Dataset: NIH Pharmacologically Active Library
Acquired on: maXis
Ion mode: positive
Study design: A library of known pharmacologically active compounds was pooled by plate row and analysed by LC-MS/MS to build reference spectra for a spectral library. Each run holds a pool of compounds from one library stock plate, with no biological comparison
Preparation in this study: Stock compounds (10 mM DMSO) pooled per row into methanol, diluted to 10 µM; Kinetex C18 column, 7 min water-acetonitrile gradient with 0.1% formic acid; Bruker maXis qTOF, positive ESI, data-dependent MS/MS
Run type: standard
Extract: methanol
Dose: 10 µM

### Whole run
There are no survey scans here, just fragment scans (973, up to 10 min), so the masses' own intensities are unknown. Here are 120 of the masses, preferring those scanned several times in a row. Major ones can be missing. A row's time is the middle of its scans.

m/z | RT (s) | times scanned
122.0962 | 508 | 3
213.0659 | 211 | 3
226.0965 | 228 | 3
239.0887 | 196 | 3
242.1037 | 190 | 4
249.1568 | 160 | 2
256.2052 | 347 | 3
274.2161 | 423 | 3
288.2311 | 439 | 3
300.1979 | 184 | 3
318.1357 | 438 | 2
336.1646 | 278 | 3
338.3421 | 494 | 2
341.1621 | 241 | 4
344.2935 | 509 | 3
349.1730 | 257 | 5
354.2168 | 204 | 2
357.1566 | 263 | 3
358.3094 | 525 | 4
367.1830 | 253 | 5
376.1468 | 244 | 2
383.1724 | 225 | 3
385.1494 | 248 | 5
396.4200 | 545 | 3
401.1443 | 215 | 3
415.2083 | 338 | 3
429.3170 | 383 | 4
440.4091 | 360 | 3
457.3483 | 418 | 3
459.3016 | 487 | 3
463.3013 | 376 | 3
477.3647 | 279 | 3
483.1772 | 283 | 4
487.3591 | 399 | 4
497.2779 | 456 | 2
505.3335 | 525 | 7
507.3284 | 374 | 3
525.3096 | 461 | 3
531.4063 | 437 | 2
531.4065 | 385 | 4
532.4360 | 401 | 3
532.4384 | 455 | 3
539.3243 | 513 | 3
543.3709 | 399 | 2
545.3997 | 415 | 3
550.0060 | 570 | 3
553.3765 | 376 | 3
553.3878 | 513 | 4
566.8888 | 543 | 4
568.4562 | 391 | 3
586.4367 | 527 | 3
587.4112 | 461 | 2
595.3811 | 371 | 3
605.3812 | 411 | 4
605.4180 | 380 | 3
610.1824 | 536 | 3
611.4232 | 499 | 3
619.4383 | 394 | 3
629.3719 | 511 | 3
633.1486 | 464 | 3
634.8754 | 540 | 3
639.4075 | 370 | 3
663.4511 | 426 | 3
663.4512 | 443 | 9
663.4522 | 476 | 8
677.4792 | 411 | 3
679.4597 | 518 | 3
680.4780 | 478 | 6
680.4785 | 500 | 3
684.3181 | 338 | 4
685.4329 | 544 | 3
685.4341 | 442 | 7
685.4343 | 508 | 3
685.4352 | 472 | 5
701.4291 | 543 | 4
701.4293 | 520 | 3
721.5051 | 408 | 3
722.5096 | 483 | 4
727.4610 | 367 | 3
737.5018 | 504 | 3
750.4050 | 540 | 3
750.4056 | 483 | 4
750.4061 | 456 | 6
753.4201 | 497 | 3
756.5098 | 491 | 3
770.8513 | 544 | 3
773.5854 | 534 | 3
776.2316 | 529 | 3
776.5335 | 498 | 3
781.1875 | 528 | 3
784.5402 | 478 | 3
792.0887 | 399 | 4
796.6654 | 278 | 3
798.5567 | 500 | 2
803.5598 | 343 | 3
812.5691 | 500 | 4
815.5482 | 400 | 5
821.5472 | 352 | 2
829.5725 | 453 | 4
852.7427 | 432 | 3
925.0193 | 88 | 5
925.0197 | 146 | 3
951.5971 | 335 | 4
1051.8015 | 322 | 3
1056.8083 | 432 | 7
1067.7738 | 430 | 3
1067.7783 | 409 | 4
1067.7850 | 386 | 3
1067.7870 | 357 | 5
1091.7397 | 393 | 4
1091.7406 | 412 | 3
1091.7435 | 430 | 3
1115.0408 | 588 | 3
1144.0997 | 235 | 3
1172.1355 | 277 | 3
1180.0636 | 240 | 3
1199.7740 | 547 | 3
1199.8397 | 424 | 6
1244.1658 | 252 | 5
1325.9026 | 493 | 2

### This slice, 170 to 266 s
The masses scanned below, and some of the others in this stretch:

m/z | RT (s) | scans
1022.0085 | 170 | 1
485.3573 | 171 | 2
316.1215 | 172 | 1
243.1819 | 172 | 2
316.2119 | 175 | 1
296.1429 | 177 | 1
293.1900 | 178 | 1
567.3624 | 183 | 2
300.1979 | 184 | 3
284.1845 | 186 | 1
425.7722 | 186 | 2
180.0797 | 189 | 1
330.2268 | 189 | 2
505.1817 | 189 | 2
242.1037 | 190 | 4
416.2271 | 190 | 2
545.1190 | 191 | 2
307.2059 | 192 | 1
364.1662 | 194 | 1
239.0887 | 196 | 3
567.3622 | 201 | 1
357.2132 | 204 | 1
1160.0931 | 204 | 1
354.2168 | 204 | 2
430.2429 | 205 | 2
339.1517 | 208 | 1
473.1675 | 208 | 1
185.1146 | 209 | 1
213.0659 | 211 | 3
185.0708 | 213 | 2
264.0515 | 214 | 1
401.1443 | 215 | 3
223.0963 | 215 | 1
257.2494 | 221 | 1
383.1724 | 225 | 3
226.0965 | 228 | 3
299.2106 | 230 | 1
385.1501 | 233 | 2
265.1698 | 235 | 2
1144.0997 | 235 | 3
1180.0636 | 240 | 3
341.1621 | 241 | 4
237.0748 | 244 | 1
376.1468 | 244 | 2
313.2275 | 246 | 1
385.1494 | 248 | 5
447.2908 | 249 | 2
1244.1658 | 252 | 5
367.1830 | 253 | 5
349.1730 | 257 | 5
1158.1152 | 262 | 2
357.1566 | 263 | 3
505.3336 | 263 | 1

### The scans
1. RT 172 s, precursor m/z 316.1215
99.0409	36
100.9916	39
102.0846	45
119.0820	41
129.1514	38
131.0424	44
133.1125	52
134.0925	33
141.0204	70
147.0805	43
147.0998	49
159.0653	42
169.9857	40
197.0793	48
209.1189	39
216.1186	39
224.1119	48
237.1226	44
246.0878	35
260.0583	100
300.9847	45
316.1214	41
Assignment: Tentative composition C17H19ClN3O+. A better scan would help confirm this. Some main peaks are unassigned, so the spectrum may be mixed.

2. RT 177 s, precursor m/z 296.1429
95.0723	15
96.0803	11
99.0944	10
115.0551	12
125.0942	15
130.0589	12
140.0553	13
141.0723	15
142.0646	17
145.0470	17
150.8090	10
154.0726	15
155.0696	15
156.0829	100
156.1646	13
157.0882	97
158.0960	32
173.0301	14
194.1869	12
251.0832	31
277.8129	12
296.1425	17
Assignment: Tentative composition C14H22N3O2S+.
Fragment ions:
  96.0803 = C6H10N+
  115.0551 = C9H7+
  130.0589 = C4H8N3O2+
  141.0723 = C8H13S+
  142.0646 = C10H8N+
  156.0829 = C8H14NS+
  158.0960 = C11H12N+
  251.0832 = C12H15N2O2S+ (C2H7N lost)
  296.1425 = C14H22N3O2S+ precursor

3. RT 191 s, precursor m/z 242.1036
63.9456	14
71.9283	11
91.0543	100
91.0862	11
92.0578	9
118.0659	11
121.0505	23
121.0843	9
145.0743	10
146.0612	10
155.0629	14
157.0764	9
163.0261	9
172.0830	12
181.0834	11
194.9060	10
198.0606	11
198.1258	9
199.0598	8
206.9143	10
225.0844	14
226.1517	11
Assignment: Likely formula C12H11N5O ([M+H]+, ion C12H12N5O+).
Fragment ions:
  91.0543 = C7H7+
  118.0659 = C8H8N+
  121.0505 = C5H5N4+
  145.0743 = C9H9N2+ (C3H3N3O lost)
  146.0612 = C9H8NO+ (C3H4N4 lost)
  157.0764 = C10H9N2+ (C2H3N3O lost)
  199.0598 = C10H7N4O+ (C2H5N lost)
Ranked candidates for C12H11N5O [M+H]+:
  o6-benzylguanine, N=c1nc(OCc2ccccc2)c2nc[nH]c2[nH]1 0.35
  none of these 0.65

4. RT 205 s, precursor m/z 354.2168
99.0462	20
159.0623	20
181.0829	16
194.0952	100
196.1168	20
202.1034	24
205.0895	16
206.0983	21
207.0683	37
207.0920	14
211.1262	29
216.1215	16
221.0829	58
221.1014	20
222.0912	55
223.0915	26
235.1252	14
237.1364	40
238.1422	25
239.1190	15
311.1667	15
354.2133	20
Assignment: [M+H]+ of C21H27N3O2; best candidate, uncertain: methysergide, CCC(CO)NC(=O)C1C=C2c3cccc4c3c(cn4C)CC2N(C)C1.
Fragment ions:
  194.0952 = C14H12N+
  207.0920 = C14H11N2+
  222.0912 = C15H12NO+
  237.1364 = C16H17N2+
  239.1190 = C15H15N2O+
  354.2133 = C21H28N3O2+ precursor
Ranked candidates for C21H27N3O2 [M+H]+:
  methysergide, CCC(CO)NC(=O)C1C=C2c3cccc4c3c(cn4C)CC2N(C)C1 0.58
  CCC(CO)NC(=O)C1C=C2c3cccc4[nH]c(C)c(c34)CC2N(C)C1 0.17
  CN1CC(C(=O)NCCCCO)C=C2c3cccc4c3c(cn4C)CC21 0.06
  CCC(CO)C(=O)NC1C=C2c3cccc4c3c(cn4C)CC2N(C)C1 0.04
  none of these 0.15

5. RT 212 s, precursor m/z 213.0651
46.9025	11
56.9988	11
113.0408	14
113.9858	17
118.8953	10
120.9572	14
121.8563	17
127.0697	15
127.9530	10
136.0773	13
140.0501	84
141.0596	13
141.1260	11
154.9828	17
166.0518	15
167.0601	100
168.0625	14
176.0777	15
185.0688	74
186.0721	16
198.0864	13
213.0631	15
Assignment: Likely formula C12H8N2O2 ([M+H]+, ion C12H9N2O2+).
Fragment ions:
  56.9988 = C2HO2+
  140.0501 = C10H6N+ (C2H3NO2 lost)
  167.0601 = C11H7N2+ (CH2O2 lost)
  185.0688 = C11H9N2O+ (CO lost)
  213.0631 = C12H9N2O2+ precursor
Ranked candidates for C12H8N2O2 [M+H]+:
  9H-pyrido[3,4-b]indole-3-carboxylic acid, O=C(O)c1cc2c(cn1)[nH]c1ccccc12 0.38
  9H-beta-carboline-3-carboxylic acid, O=C(O)c1cc2c3ccccc3nc-2c[nH]1 0.13
  9H-Pyrido[3,4-b]indole-1-carboxylic acid, O=C(O)c1nccc2c1[nH]c1ccccc12 0.08
  none of these 0.41

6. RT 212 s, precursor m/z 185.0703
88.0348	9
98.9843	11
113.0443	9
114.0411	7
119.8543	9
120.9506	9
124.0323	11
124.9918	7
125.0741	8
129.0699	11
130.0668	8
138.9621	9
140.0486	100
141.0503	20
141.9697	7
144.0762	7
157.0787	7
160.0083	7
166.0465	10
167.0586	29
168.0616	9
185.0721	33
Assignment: Likely formula C11H8N2O ([M+H]+, ion C11H9N2O+).
Fragment ions:
  129.0699 = C10H9+ (CN2O lost)
  140.0486 = C10H6N+ (CH3NO lost)
  167.0586 = C11H7N2+ (H2O lost)
  185.0721 = C11H9N2O+ precursor

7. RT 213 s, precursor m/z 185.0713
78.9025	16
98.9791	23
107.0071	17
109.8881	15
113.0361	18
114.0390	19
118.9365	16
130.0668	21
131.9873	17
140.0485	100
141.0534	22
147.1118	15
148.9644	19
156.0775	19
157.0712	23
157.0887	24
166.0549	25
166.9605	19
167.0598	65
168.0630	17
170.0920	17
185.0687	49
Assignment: Likely formula C11H8N2O ([M+H]+, ion C11H9N2O+). Some main peaks are unassigned, so the spectrum may be mixed.

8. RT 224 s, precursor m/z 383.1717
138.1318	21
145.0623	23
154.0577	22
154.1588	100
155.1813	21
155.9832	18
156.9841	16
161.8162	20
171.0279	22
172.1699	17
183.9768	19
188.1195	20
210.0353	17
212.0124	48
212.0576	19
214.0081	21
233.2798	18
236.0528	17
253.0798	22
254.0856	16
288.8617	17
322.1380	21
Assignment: [M+H]+ of C19H27ClN2O4: CCCCN1CCC(COC(=O)c2cc(Cl)c(N)c3c2OCCO3)CC1.
Fragment ions:
  154.1588 = C10H20N+
  155.9832 = C6H3ClNO2+
  172.1699 = C10H22NO+
  188.1195 = C10H19ClN+
  212.0124 = C9H7ClNO3+
  253.0798 = C17H14Cl+
Ranked candidates for C19H27ClN2O4 [M+H]+:
  CCCCN1CCC(COC(=O)c2cc(Cl)c(N)c3c2OCCO3)CC1 1.00
  none of these 0.00

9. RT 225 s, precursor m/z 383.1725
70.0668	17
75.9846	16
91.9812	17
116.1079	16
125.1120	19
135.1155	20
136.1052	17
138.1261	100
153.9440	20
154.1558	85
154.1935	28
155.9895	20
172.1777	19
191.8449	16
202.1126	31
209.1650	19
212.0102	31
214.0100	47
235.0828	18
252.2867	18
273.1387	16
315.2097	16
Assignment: [M+H]+ of C19H27ClN2O4: CCCCN1CCC(COC(=O)c2cc(Cl)c(N)c3c2OCCO3)CC1. Some main peaks are unassigned, so the spectrum may be mixed.

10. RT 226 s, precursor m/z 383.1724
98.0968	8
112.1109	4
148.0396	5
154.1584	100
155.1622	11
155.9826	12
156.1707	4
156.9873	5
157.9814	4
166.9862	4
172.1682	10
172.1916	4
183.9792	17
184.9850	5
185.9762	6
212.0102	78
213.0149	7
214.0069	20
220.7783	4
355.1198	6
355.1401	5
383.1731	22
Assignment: [M+H]+ of C19H27ClN2O4: CCCCN1CCC(COC(=O)c2cc(Cl)c(N)c3c2OCCO3)CC1.
Fragment ions:
  98.0968 = C6H12N+
  148.0396 = C8H6NO2+
  154.1584 = C10H20N+
  155.9826 = C6H3ClNO2+
  166.9862 = C3H4ClN2O4+
  172.1682 = C10H22NO+
  183.9792 = C7H3ClNO3+
  212.0102 = C9H7ClNO3+
  355.1401 = C17H24ClN2O4+ (C2H4 lost)
  383.1731 = C19H28ClN2O4+ precursor
Ranked candidates for C19H27ClN2O4 [M+H]+:
  CCCCN1CCC(COC(=O)c2cc(Cl)c(N)c3c2OCCO3)CC1 0.93
  none of these 0.07

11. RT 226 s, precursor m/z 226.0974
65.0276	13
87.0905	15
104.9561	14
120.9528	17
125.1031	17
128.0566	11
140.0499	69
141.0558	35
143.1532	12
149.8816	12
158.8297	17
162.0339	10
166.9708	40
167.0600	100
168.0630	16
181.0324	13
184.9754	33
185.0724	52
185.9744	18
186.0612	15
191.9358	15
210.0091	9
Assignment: Composition C13H12N3O+; not identified further.
Fragment ions:
  140.0499 = C10H6N+ (C3H6N2O lost)
  167.0600 = C11H7N2+ (C2H5NO lost)
  185.0724 = C11H9N2O+ (C2H3N lost)

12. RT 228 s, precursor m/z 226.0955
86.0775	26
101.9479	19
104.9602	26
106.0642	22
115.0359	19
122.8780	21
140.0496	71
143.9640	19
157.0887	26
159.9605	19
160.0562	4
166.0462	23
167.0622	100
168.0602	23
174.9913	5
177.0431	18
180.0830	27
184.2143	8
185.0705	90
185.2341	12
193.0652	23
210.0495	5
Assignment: Tentative composition C13H12N3O+. Some main peaks are unassigned, so the spectrum may be mixed.

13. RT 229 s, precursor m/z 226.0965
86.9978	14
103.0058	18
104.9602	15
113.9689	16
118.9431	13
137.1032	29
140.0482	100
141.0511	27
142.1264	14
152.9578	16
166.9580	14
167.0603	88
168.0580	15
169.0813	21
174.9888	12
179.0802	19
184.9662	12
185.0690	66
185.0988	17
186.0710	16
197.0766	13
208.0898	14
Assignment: Composition C13H12N3O+; not identified further.

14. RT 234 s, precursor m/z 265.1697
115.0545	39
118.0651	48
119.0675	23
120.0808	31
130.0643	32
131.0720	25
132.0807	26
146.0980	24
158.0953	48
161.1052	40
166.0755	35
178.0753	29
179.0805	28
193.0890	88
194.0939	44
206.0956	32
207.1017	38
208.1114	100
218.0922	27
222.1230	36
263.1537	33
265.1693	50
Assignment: [M+H]+ of C18H20N2; a weak lead is mianserin, CN1CCN2c3ccccc3Cc3ccccc3C2C1 or something close to it.
Fragment ions:
  115.0545 = C9H7+
  118.0651 = C8H8N+
  120.0808 = C8H10N+
  130.0643 = C9H8N+
  132.0807 = C9H10N+
  158.0953 = C11H12N+
  161.1052 = C10H13N2+
  194.0939 = C14H12N+ (C4H9N lost)
  206.0956 = C15H12N+ (C3H9N lost)
  208.1114 = C15H14N+ (C3H7N lost)
  265.1693 = C18H21N2+ precursor

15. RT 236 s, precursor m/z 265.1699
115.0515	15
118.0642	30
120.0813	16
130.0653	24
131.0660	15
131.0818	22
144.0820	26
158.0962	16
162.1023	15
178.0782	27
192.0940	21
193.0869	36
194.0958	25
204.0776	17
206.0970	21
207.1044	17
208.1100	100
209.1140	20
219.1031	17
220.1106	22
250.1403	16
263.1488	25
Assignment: Likely mianserin, CN1CCN2c3ccccc3Cc3ccccc3C2C1 (C18H20N2, [M+H]+). Likely class: Benzazepines.
Fragment ions:
  118.0642 = C8H8N+
  120.0813 = C8H10N+
  130.0653 = C9H8N+
  144.0820 = C10H10N+
  158.0962 = C11H12N+
  194.0958 = C14H12N+ (C4H9N lost)
  206.0970 = C15H12N+ (C3H9N lost)
  208.1100 = C15H14N+ (C3H7N lost)
  220.1106 = C16H14N+ (C2H7N lost)
Ranked candidates for C18H20N2 [M+H]+:
  mianserin, CN1CCN2c3ccccc3Cc3ccccc3C2C1 0.79
  CC1N(C)CC2c3ccccc3Cc3ccccc3N21 0.03
  none of these 0.18

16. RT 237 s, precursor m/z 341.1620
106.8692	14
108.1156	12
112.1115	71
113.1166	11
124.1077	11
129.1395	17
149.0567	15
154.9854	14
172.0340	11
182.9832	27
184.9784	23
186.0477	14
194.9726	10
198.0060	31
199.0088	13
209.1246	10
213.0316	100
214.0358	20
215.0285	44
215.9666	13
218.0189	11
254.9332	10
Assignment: [M+H]+ of C17H25ClN2O3: Eticlopride, CCc1cc(Cl)c(OC)c(C(=O)NCC2CCCN2CC)c1O.
Fragment ions:
  112.1115 = C7H14N+
  129.1395 = C7H17N2+
  182.9832 = C8H4ClO3+
  213.0316 = C10H10ClO3+
Ranked candidates for C17H25ClN2O3 [M+H]+:
  Eticlopride, CCc1cc(Cl)c(OC)c(C(=O)NCC2CCCN2CC)c1O 0.95
  none of these 0.05

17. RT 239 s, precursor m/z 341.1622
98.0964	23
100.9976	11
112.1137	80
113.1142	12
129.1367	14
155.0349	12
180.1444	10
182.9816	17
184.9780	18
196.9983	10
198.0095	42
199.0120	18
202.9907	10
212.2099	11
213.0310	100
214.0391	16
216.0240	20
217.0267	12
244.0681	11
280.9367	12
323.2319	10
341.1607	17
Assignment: [M+H]+ of C17H25ClN2O3; best candidate, uncertain: Eticlopride, CCc1cc(Cl)c(OC)c(C(=O)NCC2CCCN2CC)c1O. Likely class: Phenols.
Fragment ions:
  98.0964 = C6H12N+
  100.9976 = C2HN2O3+
  129.1367 = C7H17N2+
  155.0349 = C7H8ClN2+
  182.9816 = C8H4ClO3+
  196.9983 = C9H6ClO3+
  213.0310 = C10H10ClO3+
  341.1607 = C17H26ClN2O3+ precursor
Ranked candidates for C17H25ClN2O3 [M+H]+:
  Eticlopride, CCc1cc(Cl)c(OC)c(C(=O)NCC2CCCN2CC)c1O 0.58
  CCc1c(Cl)cc(O)c(OC)c1C(=O)NCC1CCCN1CC 0.08
  CCc1cc(O)c(OC)c(C(=O)NCC2CCCN2CC)c1Cl 0.05
  CCc1cc(Cl)c(O)c(C(=O)NCC2CCCN2CC)c1OC 0.04
  none of these 0.25

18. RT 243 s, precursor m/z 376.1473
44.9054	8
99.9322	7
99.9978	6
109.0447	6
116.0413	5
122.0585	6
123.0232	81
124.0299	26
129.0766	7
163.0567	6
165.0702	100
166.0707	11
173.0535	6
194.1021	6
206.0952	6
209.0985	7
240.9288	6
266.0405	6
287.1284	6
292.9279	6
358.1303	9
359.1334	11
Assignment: Composition C21H24ClFNO2+; not identified further.
Fragment ions:
  109.0447 = C7H6F+
  122.0585 = C7H8NO+
  163.0567 = C10H8FO+
  173.0535 = C9H11ClF+
  209.0985 = C12H14FO2+

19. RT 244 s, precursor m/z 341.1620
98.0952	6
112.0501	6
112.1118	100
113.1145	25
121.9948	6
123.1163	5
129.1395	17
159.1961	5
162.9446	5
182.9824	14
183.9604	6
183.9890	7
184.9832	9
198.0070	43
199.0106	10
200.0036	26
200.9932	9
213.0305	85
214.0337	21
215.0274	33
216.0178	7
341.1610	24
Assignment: [M+H]+ of C17H25ClN2O3: Eticlopride, CCc1cc(Cl)c(OC)c(C(=O)NCC2CCCN2CC)c1O. Likely class: Phenols.
Fragment ions:
  98.0952 = C6H12N+
  112.1118 = C7H14N+
  123.1163 = C9H15+
  129.1395 = C7H17N2+
  182.9824 = C8H4ClO3+
  213.0305 = C10H10ClO3+
  341.1610 = C17H26ClN2O3+ precursor
Ranked candidates for C17H25ClN2O3 [M+H]+:
  Eticlopride, CCc1cc(Cl)c(OC)c(C(=O)NCC2CCCN2CC)c1O 0.98
  none of these 0.02

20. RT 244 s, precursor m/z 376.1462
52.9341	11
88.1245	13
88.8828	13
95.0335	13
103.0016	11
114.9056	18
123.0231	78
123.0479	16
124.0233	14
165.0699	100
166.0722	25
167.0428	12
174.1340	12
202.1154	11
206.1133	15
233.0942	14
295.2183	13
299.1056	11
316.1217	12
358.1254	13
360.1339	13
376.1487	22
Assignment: [M+H]+ of C21H23ClFNO2; best candidate, uncertain: Haloperidol, O=C(CCCN1CCC(O)(c2ccc(Cl)cc2)CC1)c1ccc(F)cc1.
Fragment ions:
  233.0942 = C14H14FO2+
  376.1487 = C21H24ClFNO2+ precursor
Ranked candidates for C21H23ClFNO2 [M+H]+:
  Haloperidol, O=C(CCCN1CCC(O)(c2ccc(Cl)cc2)CC1)c1ccc(F)cc1 0.58
  O=C(CCCN1CCC(O)(c2ccc(Cl)cc2)CC1)c1ccccc1F 0.05
  none of these 0.37

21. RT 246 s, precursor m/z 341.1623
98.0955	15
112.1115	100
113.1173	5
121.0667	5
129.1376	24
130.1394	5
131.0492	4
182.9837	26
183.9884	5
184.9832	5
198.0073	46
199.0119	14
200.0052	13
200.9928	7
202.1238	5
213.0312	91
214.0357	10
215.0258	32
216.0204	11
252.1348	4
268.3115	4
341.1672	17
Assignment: [M+H]+ of C17H25ClN2O3: Eticlopride, CCc1cc(Cl)c(OC)c(C(=O)NCC2CCCN2CC)c1O.
Fragment ions:
  98.0955 = C6H12N+
  112.1115 = C7H14N+
  129.1376 = C7H17N2+
  131.0492 = C9H7O+
  182.9837 = C8H4ClO3+
  202.1238 = C13H16NO+
  213.0312 = C10H10ClO3+
  252.1348 = C11H23ClNO3+ (C6H3N lost)
Ranked candidates for C17H25ClN2O3 [M+H]+:
  Eticlopride, CCc1cc(Cl)c(OC)c(C(=O)NCC2CCCN2CC)c1O 0.98
  none of these 0.02

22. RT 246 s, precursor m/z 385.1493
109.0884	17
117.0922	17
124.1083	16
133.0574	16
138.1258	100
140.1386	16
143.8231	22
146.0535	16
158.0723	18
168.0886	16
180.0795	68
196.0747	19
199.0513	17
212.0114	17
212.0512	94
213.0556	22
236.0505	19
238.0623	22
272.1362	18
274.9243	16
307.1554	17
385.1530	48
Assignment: Tentative composition C19H27Cl2N2O2+. A better scan would help confirm this.
Fragment ions:
  117.0922 = C6H13O2+
  138.1258 = C9H16N+
  158.0723 = C8H13ClN+
  196.0747 = C13H10NO+
  238.0623 = C12H13ClNO2+
  307.1554 = C17H24ClN2O+ (C2H3ClO lost)
Ranked candidates for C19H26Cl2N2O2 [M+H]+:
  CN(C(=O)Cc1ccc(Cl)c(Cl)c1)C1CCCCC1N1CCC(O)C1 (in silico) 0.07
  CN(C(=O)Cc1ccc(Cl)c(Cl)c1)C1CCCCC1[N+]1([O-])CCCC1 (in silico) 0.03
  none of these 0.90

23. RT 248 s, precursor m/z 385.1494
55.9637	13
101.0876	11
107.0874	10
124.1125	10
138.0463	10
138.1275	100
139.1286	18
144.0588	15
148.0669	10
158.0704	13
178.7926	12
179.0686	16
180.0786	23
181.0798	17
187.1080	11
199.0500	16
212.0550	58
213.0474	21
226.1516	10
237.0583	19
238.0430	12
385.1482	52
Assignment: Tentative composition C19H27Cl2N2O2+. A better scan would help confirm this.

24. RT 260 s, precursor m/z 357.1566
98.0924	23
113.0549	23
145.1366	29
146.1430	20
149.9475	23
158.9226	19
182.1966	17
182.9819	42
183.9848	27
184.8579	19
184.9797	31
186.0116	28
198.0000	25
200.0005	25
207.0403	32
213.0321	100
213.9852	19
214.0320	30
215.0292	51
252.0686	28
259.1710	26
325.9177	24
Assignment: Likely formula C17H25ClN2O4 ([M+H]+, ion C17H26ClN2O4+). Some main peaks are unassigned, so the spectrum may be mixed.

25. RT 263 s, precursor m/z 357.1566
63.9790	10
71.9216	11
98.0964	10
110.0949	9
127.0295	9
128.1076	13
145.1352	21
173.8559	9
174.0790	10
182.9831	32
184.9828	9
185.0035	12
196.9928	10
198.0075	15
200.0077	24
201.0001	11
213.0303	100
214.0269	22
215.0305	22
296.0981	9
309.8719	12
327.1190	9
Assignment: Likely formula C17H25ClN2O4 ([M+H]+, ion C17H26ClN2O4+).
Fragment ions:
  98.0964 = C6H12N+
  110.0949 = C7H12N+
  128.1076 = C7H14NO+
  182.9831 = C8H4ClO3+
  213.0303 = C10H10ClO3+
  214.0269 = C9H9ClNO3+
Ranked candidates for C17H25ClN2O4 [M+H]+:
  CCc1cc(Cl)c(OC)c(C(=O)NCC2CCCN2CCO)c1O 0.14
  CCc1cc(Cl)c(OC)c(C(=O)NCC2CCC[N+]2([O-])CC)c1O (in silico) 0.03
  none of these 0.83

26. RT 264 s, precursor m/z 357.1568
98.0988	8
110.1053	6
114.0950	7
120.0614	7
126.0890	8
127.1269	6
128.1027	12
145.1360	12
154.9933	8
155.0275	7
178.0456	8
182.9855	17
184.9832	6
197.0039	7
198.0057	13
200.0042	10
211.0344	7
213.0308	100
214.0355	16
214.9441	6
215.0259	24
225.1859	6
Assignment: Likely formula C17H25ClN2O4 ([M+H]+, ion C17H26ClN2O4+).
Fragment ions:
  182.9855 = C8H4ClO3+
  213.0308 = C10H10ClO3+
  225.1859 = C14H25O2+
Ranked candidates for C17H25ClN2O4 [M+H]+:
  CCc1cc(Cl)c(OC)c(C(=O)NCC2CCCN2CCO)c1O 0.21
  CCc1cc(Cl)c(OC)c(C(=O)NCC2C(O)CCN2CC)c1O (in silico) 0.03
  none of these 0.76

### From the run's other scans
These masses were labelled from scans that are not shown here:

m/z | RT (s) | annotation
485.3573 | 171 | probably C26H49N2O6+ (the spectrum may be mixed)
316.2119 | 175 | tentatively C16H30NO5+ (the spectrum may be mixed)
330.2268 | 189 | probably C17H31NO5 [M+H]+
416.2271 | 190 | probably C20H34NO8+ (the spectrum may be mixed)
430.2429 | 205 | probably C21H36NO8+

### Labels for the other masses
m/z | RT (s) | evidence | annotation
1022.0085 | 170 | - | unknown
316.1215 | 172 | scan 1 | tentatively C17H19ClN3O+ (the spectrum may be mixed)
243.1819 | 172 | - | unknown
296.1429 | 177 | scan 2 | tentatively C14H22N3O2S+
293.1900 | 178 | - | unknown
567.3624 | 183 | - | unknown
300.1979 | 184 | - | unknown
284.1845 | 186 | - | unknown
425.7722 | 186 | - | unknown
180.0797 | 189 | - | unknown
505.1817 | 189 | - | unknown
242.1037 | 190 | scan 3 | probably C12H11N5O [M+H]+
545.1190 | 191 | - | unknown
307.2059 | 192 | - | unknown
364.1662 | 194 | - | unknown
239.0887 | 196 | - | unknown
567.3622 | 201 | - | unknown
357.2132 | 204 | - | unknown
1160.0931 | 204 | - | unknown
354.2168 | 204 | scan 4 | tentatively methysergide, C21H27N3O2 [M+H]+
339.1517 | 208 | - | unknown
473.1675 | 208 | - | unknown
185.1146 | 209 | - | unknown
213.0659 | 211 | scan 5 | probably C12H8N2O2 [M+H]+
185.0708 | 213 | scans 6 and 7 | probably C11H8N2O [M+H]+
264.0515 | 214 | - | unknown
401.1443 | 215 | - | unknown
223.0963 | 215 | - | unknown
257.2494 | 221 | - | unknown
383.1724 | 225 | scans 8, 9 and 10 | CCCCN1CCC(COC(=O)c2cc(Cl)c(N)c3c2OCCO3)CC1, C19H27ClN2O4 [M+H]+
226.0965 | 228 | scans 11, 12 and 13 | C13H12N3O+
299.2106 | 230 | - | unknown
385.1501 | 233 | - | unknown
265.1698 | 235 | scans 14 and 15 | likely mianserin, C18H20N2 [M+H]+
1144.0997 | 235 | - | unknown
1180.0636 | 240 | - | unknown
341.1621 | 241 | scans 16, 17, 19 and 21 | Eticlopride, C17H25ClN2O3 [M+H]+
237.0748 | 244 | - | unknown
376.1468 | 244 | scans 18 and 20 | tentatively Haloperidol, C21H23ClFNO2 [M+H]+
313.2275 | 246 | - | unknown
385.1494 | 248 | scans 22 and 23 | tentatively C19H27Cl2N2O2+
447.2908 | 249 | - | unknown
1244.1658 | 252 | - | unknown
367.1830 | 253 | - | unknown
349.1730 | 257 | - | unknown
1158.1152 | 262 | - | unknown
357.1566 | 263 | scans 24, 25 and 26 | probably C17H25ClN2O4 [M+H]+ (the spectrum may be mixed)
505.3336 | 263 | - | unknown